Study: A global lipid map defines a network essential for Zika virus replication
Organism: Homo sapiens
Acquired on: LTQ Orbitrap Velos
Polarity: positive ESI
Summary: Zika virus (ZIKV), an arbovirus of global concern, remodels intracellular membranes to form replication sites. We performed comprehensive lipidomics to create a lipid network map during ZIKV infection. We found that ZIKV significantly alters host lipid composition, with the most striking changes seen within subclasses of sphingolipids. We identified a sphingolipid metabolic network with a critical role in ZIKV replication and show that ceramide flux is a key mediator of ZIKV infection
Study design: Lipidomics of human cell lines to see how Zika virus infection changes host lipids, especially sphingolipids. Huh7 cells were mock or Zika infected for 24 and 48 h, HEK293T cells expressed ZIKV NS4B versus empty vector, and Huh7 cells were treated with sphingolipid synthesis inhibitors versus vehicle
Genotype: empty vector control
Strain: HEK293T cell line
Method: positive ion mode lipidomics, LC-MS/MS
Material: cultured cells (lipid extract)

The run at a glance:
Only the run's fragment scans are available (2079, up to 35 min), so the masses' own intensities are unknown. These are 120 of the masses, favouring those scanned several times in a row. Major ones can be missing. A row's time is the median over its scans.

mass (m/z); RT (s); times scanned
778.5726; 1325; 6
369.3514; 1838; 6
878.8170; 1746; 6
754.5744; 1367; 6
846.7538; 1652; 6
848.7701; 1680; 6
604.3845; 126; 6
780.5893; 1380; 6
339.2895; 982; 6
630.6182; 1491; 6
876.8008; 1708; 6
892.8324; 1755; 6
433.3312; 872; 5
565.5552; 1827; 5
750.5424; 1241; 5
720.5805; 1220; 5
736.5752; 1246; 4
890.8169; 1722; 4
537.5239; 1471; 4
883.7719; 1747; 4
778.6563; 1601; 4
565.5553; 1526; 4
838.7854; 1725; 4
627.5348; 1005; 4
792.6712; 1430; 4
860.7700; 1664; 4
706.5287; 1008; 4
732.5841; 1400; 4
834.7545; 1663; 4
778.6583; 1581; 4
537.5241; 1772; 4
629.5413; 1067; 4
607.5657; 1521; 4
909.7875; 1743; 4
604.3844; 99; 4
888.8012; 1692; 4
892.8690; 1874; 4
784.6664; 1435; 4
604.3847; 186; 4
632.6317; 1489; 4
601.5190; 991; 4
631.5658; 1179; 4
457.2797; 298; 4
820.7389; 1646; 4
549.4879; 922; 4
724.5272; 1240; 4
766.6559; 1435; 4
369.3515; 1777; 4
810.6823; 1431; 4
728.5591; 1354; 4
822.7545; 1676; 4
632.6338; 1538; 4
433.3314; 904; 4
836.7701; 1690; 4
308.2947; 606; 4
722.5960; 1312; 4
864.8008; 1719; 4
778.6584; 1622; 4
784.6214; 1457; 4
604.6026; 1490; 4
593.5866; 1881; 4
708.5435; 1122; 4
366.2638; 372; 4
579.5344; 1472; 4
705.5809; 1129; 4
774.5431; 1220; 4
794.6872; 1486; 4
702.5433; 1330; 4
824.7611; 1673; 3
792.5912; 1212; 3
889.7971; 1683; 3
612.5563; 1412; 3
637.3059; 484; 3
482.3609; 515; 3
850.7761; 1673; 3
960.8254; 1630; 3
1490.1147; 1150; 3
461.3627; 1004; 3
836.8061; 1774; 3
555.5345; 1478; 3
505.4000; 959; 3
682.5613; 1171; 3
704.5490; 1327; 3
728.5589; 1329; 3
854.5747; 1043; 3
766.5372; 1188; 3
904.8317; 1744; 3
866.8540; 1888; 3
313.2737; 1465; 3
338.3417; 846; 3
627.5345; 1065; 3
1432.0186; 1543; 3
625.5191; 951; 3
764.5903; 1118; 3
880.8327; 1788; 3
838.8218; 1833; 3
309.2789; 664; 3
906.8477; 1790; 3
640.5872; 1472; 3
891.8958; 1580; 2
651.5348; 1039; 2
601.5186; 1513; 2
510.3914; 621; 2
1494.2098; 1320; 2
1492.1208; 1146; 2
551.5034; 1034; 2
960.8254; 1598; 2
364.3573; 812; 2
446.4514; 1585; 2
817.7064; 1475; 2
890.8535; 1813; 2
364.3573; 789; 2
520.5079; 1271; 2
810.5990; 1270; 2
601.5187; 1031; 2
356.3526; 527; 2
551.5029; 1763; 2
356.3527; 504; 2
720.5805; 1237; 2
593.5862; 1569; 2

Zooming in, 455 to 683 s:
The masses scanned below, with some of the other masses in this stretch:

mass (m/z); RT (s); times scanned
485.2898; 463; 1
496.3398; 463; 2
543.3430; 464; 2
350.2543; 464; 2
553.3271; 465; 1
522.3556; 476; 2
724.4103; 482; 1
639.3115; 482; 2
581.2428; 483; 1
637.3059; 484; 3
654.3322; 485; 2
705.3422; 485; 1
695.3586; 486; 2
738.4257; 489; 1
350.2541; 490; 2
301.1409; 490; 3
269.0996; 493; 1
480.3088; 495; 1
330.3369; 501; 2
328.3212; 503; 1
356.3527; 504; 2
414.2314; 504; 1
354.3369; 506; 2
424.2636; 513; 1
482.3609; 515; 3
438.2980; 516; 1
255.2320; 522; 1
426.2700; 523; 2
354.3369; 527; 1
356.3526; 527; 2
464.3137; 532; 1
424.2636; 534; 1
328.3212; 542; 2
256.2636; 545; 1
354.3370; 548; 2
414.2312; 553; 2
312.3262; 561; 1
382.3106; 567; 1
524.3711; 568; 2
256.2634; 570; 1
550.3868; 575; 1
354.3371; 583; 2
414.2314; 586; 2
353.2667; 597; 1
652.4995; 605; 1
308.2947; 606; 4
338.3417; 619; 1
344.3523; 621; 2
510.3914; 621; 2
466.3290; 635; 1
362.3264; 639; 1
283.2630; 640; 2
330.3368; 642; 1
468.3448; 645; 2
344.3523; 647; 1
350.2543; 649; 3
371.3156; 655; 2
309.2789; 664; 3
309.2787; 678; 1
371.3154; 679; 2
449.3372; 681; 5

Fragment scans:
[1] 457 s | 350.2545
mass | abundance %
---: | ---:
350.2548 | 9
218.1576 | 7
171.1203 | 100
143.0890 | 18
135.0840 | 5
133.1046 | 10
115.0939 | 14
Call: Candidate ion formulas, none certain: C18H40NOS2+, score 0.21. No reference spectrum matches.

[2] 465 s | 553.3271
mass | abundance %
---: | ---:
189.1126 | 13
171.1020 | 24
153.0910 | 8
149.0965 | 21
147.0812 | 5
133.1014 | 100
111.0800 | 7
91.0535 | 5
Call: Fragments with one fitting formula: 171.1020 C9H15O3+, 149.0965 C10H13O+, 133.1014 C10H13+. Formula: undetermined. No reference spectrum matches.

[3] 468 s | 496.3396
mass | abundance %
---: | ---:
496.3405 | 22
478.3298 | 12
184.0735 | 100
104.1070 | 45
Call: LPC 16:0, C24H50NO7P, [M+H]+; lysophosphatidylcholine by its class-specific fragments. Branching and the place of the chain on the backbone are not determined.
Annotated peaks: m/z 496.3405 precursor; m/z 478.3298 C24H49NO6P+ (loss of H2O); m/z 184.0735 C5H15NO4P+; m/z 104.1070 C5H14NO+

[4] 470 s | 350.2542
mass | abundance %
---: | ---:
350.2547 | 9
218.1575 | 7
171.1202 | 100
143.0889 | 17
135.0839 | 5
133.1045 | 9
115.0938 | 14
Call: Candidate ion formulas, none certain: C18H40NOS2+, score 0.21. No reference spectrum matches.

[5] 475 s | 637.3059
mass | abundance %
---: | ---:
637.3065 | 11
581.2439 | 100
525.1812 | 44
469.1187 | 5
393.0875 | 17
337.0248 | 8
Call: Best ion formula, uncertain: C33H51O8P2+. Another ion of the same compound would help confirm this.
Annotated peaks: m/z 637.3065 precursor; m/z 581.2439 C29H43O8P2+ (loss of C4H8); m/z 525.1812 C25H35O8P2+; m/z 469.1187 C21H27O8P2+; m/z 393.0875 C15H23O8P2+; m/z 337.0248 C11H15O8P2+

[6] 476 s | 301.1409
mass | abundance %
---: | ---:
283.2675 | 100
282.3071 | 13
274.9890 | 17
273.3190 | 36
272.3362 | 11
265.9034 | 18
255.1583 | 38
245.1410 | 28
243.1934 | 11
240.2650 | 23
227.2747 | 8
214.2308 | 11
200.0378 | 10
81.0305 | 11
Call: Ion formula C16H22NaO4+; adduct and structure open. Another ion of the same compound would help confirm this. Much of the strong signal is not assigned to this ion.

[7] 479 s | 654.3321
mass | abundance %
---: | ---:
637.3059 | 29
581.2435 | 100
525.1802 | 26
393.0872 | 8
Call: Best ion formula, uncertain: C33H54NO8P2+.
Annotated peaks: m/z 637.3059 C33H51O8P2+ (loss of NH3); m/z 581.2435 C29H43O8P2+ (loss of C4H11N); m/z 525.1802 C25H35O8P2+; m/z 393.0872 C15H23O8P2+
Possible structures for C33H50O8P2 [M+NH4]+ (probability): CC(C)(C)c1ccc(OP2(=O)OCC3(CO2)COP(=O)(Oc2ccc(C(C)(C)C)cc2C(C)(C)C)OC3)c(C(C)(C)C)c1 0.33; not listed 0.67

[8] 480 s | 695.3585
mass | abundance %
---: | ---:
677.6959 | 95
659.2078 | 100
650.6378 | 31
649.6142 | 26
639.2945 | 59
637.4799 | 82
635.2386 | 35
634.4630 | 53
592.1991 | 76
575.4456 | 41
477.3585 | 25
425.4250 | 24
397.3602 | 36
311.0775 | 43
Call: Best ion formula, uncertain: C35H57N2O8P2+. Another ion of the same compound would help confirm this. Much of the strong signal is not assigned to this ion.

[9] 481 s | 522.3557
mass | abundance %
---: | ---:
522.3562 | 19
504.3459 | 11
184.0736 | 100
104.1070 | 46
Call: LPC 18:1, C26H52NO7P, [M+H]+; lysophosphatidylcholine by its class-specific fragments.
Annotated peaks: m/z 522.3562 precursor; m/z 504.3459 C26H51NO6P+ (loss of H2O); m/z 184.0736 C5H15NO4P+; m/z 104.1070 C5H14NO+

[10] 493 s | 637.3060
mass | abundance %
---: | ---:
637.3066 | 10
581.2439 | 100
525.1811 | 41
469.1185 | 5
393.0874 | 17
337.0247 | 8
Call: Neutral losses: C4H8 to 581.2439. Candidate ion formulas, none certain: C29H49O15+, score 0.90. If right, neutral C29H48O15, [M+H]+. If C29H49O15+: fragments: 581.2439 C25H41O15+, 525.1811 C21H33O15+, 469.1185 C17H25O15+, 393.0874 C11H21O15+. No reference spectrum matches.

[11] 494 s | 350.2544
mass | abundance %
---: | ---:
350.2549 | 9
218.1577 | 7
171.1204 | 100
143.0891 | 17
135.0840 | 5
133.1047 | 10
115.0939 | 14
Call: Candidate ion formulas, none certain: C18H40NOS2+, score 0.20. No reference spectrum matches.

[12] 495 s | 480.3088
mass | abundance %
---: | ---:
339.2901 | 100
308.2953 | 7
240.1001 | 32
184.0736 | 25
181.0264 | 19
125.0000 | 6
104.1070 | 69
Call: Ion formula C23H47NO7P+; adduct and structure open. Class: Glycerophospholipids.
Annotated peaks: m/z 339.2901 C21H39O3+; m/z 308.2953 C20H38NO+; m/z 240.1001 C8H19NO5P+; m/z 184.0736 C5H15NO4P+; m/z 181.0264 C5H10O5P+; m/z 125.0000 C2H6O4P+; m/z 104.1070 C5H14NO+

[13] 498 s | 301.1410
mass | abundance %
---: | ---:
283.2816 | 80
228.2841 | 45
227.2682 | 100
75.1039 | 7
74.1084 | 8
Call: Ion formula C16H22NaO4+; adduct and structure open. Another ion of the same compound would help confirm this. Much of the strong signal is not assigned to this ion.

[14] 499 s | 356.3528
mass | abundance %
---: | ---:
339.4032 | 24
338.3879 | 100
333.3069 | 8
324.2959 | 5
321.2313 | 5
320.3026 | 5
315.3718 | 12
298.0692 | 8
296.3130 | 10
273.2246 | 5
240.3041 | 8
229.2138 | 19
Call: Best ion formula, uncertain: C22H46NO2+.

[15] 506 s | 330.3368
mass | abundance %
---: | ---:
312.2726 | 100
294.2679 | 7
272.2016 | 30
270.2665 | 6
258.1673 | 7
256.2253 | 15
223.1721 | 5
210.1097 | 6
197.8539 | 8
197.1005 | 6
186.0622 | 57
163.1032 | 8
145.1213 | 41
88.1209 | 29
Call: Best ion formula, uncertain: C20H44NO2+.

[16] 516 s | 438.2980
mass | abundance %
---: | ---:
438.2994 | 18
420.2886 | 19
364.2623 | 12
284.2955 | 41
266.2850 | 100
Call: LPE O-16:1, C21H44NO6P, [M+H]+ (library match). Belongs to ether lysophosphatidylethanolamine.
Annotated peaks: m/z 438.2994 precursor; m/z 420.2886 C21H43NO5P+ (loss of H2O); m/z 364.2623 C18H39NO4P+ (loss of C3H6O2); m/z 284.2955 C18H38NO+; m/z 266.2850 C18H36N+

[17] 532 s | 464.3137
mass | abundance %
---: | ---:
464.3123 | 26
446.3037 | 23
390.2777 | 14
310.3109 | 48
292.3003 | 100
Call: Lipid LPE O-18:2 (C23H46NO6P, [M+H]+); chains and positions are not fixed.
Annotated peaks: m/z 464.3123 precursor; m/z 446.3037 C23H45NO5P+ (loss of H2O); m/z 390.2777 C20H41NO4P+ (loss of C3H6O2); m/z 310.3109 C20H40NO+; m/z 292.3003 C20H38N+

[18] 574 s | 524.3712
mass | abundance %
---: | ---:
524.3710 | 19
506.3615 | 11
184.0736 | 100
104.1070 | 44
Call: lysophosphatidylcholine; LPC 18:0; C26H54NO7P; [M+H]+.
Annotated peaks: m/z 524.3710 precursor; m/z 506.3615 C26H53NO6P+ (loss of H2O); m/z 184.0736 C5H15NO4P+; m/z 104.1070 C5H14NO+

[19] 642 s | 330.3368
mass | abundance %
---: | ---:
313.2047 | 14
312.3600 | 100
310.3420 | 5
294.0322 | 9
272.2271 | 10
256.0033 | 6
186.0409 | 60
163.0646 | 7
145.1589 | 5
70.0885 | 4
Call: Best ion formula, uncertain: C20H44NO2+. This scan alone may not settle the call.

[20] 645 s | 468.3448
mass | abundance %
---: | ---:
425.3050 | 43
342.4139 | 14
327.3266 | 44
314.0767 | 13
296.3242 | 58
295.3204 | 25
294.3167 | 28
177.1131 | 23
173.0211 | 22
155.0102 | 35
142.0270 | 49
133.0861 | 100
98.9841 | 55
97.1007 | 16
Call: Ion formula C23H51NO6P+; adduct and structure open.
Annotated peaks: m/z 327.3266 C21H43O2+; m/z 294.3167 C20H40N+; m/z 173.0211 C3H10O6P+; m/z 155.0102 C3H8O5P+; m/z 142.0270 C2H9NO4P+; m/z 98.9841 H4O4P+; m/z 97.1007 C7H13+

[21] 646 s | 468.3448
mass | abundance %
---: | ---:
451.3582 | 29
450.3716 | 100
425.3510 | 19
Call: Best ion formula, uncertain: C23H51NO6P+. Much of the strong signal is not assigned to this ion.

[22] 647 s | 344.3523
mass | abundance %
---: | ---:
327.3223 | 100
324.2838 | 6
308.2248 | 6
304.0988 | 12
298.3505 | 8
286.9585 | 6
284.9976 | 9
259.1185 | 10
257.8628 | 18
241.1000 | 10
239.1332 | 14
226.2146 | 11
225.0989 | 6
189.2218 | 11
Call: Best ion formula, uncertain: C21H46NO2+.

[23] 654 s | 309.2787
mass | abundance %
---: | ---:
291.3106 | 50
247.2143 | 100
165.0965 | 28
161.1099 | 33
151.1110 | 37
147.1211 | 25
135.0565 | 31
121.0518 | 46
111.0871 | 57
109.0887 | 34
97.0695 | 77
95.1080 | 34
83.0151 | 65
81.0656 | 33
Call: Best ion formula, uncertain: C20H37O2+. This scan alone may not settle the call. Much of the strong signal is not assigned to this ion.

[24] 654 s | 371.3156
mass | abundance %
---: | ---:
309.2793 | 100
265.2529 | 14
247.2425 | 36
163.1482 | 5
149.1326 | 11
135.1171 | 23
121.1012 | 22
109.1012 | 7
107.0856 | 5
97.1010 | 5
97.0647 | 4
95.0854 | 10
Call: Likely formula C22H42O4 ([M+H]+, ion C22H43O4+). Class: Fatty Acyls.
Annotated peaks: m/z 309.2793 C20H37O2+ (loss of C2H6O2); m/z 265.2529 C18H33O+; m/z 163.1482 C12H19+; m/z 149.1326 C11H17+; m/z 135.1171 C10H15+; m/z 121.1012 C9H13+; m/z 109.1012 C8H13+; m/z 107.0856 C8H11+; m/z 97.1010 C7H13+; m/z 97.0647 C6H9O+; m/z 95.0854 C7H11+
Possible structures for C22H42O4 [M+H]+ (probability): 2-(2-hydroxyethoxy)ethyl (Z)-octadec-9-enoate, CCCCCCCCC=CCCCCCCCC(=O)OCCOCCO 0.48; not listed 0.52

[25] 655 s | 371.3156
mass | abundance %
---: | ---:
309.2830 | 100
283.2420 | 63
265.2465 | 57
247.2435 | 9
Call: Best ion formula, uncertain: C22H43O4+. Much of the strong signal is not assigned to this ion.

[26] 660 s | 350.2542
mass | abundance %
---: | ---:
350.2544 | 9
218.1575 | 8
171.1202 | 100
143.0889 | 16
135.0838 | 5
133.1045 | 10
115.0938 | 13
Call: Candidate ion formulas, none certain: C18H40NOS2+, score 0.21. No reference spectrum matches.

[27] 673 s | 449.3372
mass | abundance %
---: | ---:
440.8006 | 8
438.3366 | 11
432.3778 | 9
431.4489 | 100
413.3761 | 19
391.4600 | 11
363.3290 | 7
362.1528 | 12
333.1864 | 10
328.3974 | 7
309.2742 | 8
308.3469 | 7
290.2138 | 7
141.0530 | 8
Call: Best ion formula, uncertain: C26H45N2O4+. This scan alone may not settle the call. Much of the strong signal is not assigned to this ion.

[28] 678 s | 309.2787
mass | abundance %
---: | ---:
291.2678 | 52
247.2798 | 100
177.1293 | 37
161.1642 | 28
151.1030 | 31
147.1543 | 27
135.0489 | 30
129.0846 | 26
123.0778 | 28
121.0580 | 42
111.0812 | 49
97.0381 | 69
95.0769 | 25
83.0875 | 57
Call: Best ion formula, uncertain: C20H37O2+. Much of the strong signal is not assigned to this ion.

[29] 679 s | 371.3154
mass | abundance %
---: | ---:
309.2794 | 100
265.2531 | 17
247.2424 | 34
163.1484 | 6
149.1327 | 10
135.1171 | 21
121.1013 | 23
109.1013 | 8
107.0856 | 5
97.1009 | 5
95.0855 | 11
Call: Likely formula C22H42O4 ([M+H]+, ion C22H43O4+). Class: Fatty Acyls.
Annotated peaks: m/z 309.2794 C20H37O2+ (loss of C2H6O2); m/z 265.2531 C18H33O+; m/z 163.1484 C12H19+; m/z 149.1327 C11H17+; m/z 135.1171 C10H15+; m/z 121.1013 C9H13+; m/z 109.1013 C8H13+; m/z 107.0856 C8H11+; m/z 97.1009 C7H13+; m/z 95.0855 C7H11+
Possible structures for C22H42O4 [M+H]+ (probability): 2-(2-hydroxyethoxy)ethyl (Z)-octadec-9-enoate, CCCCCCCCC=CCCCCCCCC(=O)OCCOCCO 0.48; not listed 0.52

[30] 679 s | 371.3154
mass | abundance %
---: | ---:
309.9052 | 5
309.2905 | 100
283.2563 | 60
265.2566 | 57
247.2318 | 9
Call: Ion formula C22H43O4+; adduct and structure open. This scan alone may not settle the call. Much of the strong signal is not assigned to this ion.

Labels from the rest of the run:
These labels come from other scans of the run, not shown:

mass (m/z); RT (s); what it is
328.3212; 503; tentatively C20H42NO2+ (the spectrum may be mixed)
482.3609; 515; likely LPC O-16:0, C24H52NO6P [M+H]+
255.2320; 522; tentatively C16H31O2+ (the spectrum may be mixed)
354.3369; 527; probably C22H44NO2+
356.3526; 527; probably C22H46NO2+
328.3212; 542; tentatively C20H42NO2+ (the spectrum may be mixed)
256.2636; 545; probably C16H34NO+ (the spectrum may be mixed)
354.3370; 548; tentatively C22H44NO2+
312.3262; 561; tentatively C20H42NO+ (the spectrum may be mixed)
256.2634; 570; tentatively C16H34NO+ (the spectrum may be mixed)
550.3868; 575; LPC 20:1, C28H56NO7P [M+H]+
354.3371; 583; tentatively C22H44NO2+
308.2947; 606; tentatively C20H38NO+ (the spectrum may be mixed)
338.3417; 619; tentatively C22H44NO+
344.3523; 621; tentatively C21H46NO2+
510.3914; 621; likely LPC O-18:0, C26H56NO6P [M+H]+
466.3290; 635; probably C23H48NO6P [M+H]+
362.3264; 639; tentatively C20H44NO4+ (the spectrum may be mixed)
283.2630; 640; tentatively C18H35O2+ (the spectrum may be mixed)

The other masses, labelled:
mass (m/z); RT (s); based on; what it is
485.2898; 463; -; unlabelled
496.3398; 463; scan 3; LPC 16:0, C24H50NO7P [M+H]+
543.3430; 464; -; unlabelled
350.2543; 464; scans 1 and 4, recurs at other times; unlabelled (perhaps background, or a peak's tail)
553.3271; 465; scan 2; unlabelled
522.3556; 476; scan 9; LPC 18:1, C26H52NO7P [M+H]+
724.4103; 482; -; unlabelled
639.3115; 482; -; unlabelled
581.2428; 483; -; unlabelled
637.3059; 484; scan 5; tentatively C33H51O8P2+
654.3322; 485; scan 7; tentatively C33H54NO8P2+
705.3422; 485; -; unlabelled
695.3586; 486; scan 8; tentatively C35H57N2O8P2+ (the spectrum may be mixed)
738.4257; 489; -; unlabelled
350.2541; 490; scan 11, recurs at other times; unlabelled (perhaps background, or a peak's tail)
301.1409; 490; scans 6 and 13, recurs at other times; probably C16H22NaO4+ (the spectrum may be mixed) (perhaps background, or a peak's tail)
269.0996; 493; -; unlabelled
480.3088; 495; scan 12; C23H47NO7P+
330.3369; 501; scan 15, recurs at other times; tentatively C20H44NO2+ (perhaps background, or a peak's tail)
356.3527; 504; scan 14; tentatively C22H46NO2+
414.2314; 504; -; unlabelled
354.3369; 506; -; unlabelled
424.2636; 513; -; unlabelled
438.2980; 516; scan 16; putatively LPE O-16:1, C21H44NO6P [M+H]+
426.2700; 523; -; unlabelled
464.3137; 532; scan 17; LPE O-18:2, C23H46NO6P [M+H]+
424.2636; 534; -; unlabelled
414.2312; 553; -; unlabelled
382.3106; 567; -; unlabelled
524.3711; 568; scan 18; LPC 18:0, C26H54NO7P [M+H]+
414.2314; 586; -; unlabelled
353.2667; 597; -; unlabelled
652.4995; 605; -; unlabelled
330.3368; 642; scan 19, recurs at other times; tentatively C20H44NO2+ (perhaps background, or a peak's tail)
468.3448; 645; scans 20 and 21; C23H51NO6P+
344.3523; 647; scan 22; tentatively C21H46NO2+
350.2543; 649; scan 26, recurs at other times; unlabelled (perhaps background, or a peak's tail)
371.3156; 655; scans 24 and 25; probably C22H42O4 [M+H]+
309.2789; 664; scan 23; tentatively C20H37O2+ (the spectrum may be mixed)
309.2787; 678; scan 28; tentatively C20H37O2+ (the spectrum may be mixed)
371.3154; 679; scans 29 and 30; probably C22H42O4 [M+H]+
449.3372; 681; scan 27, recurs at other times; tentatively C26H45N2O4+ (the spectrum may be mixed) (perhaps background, or a peak's tail)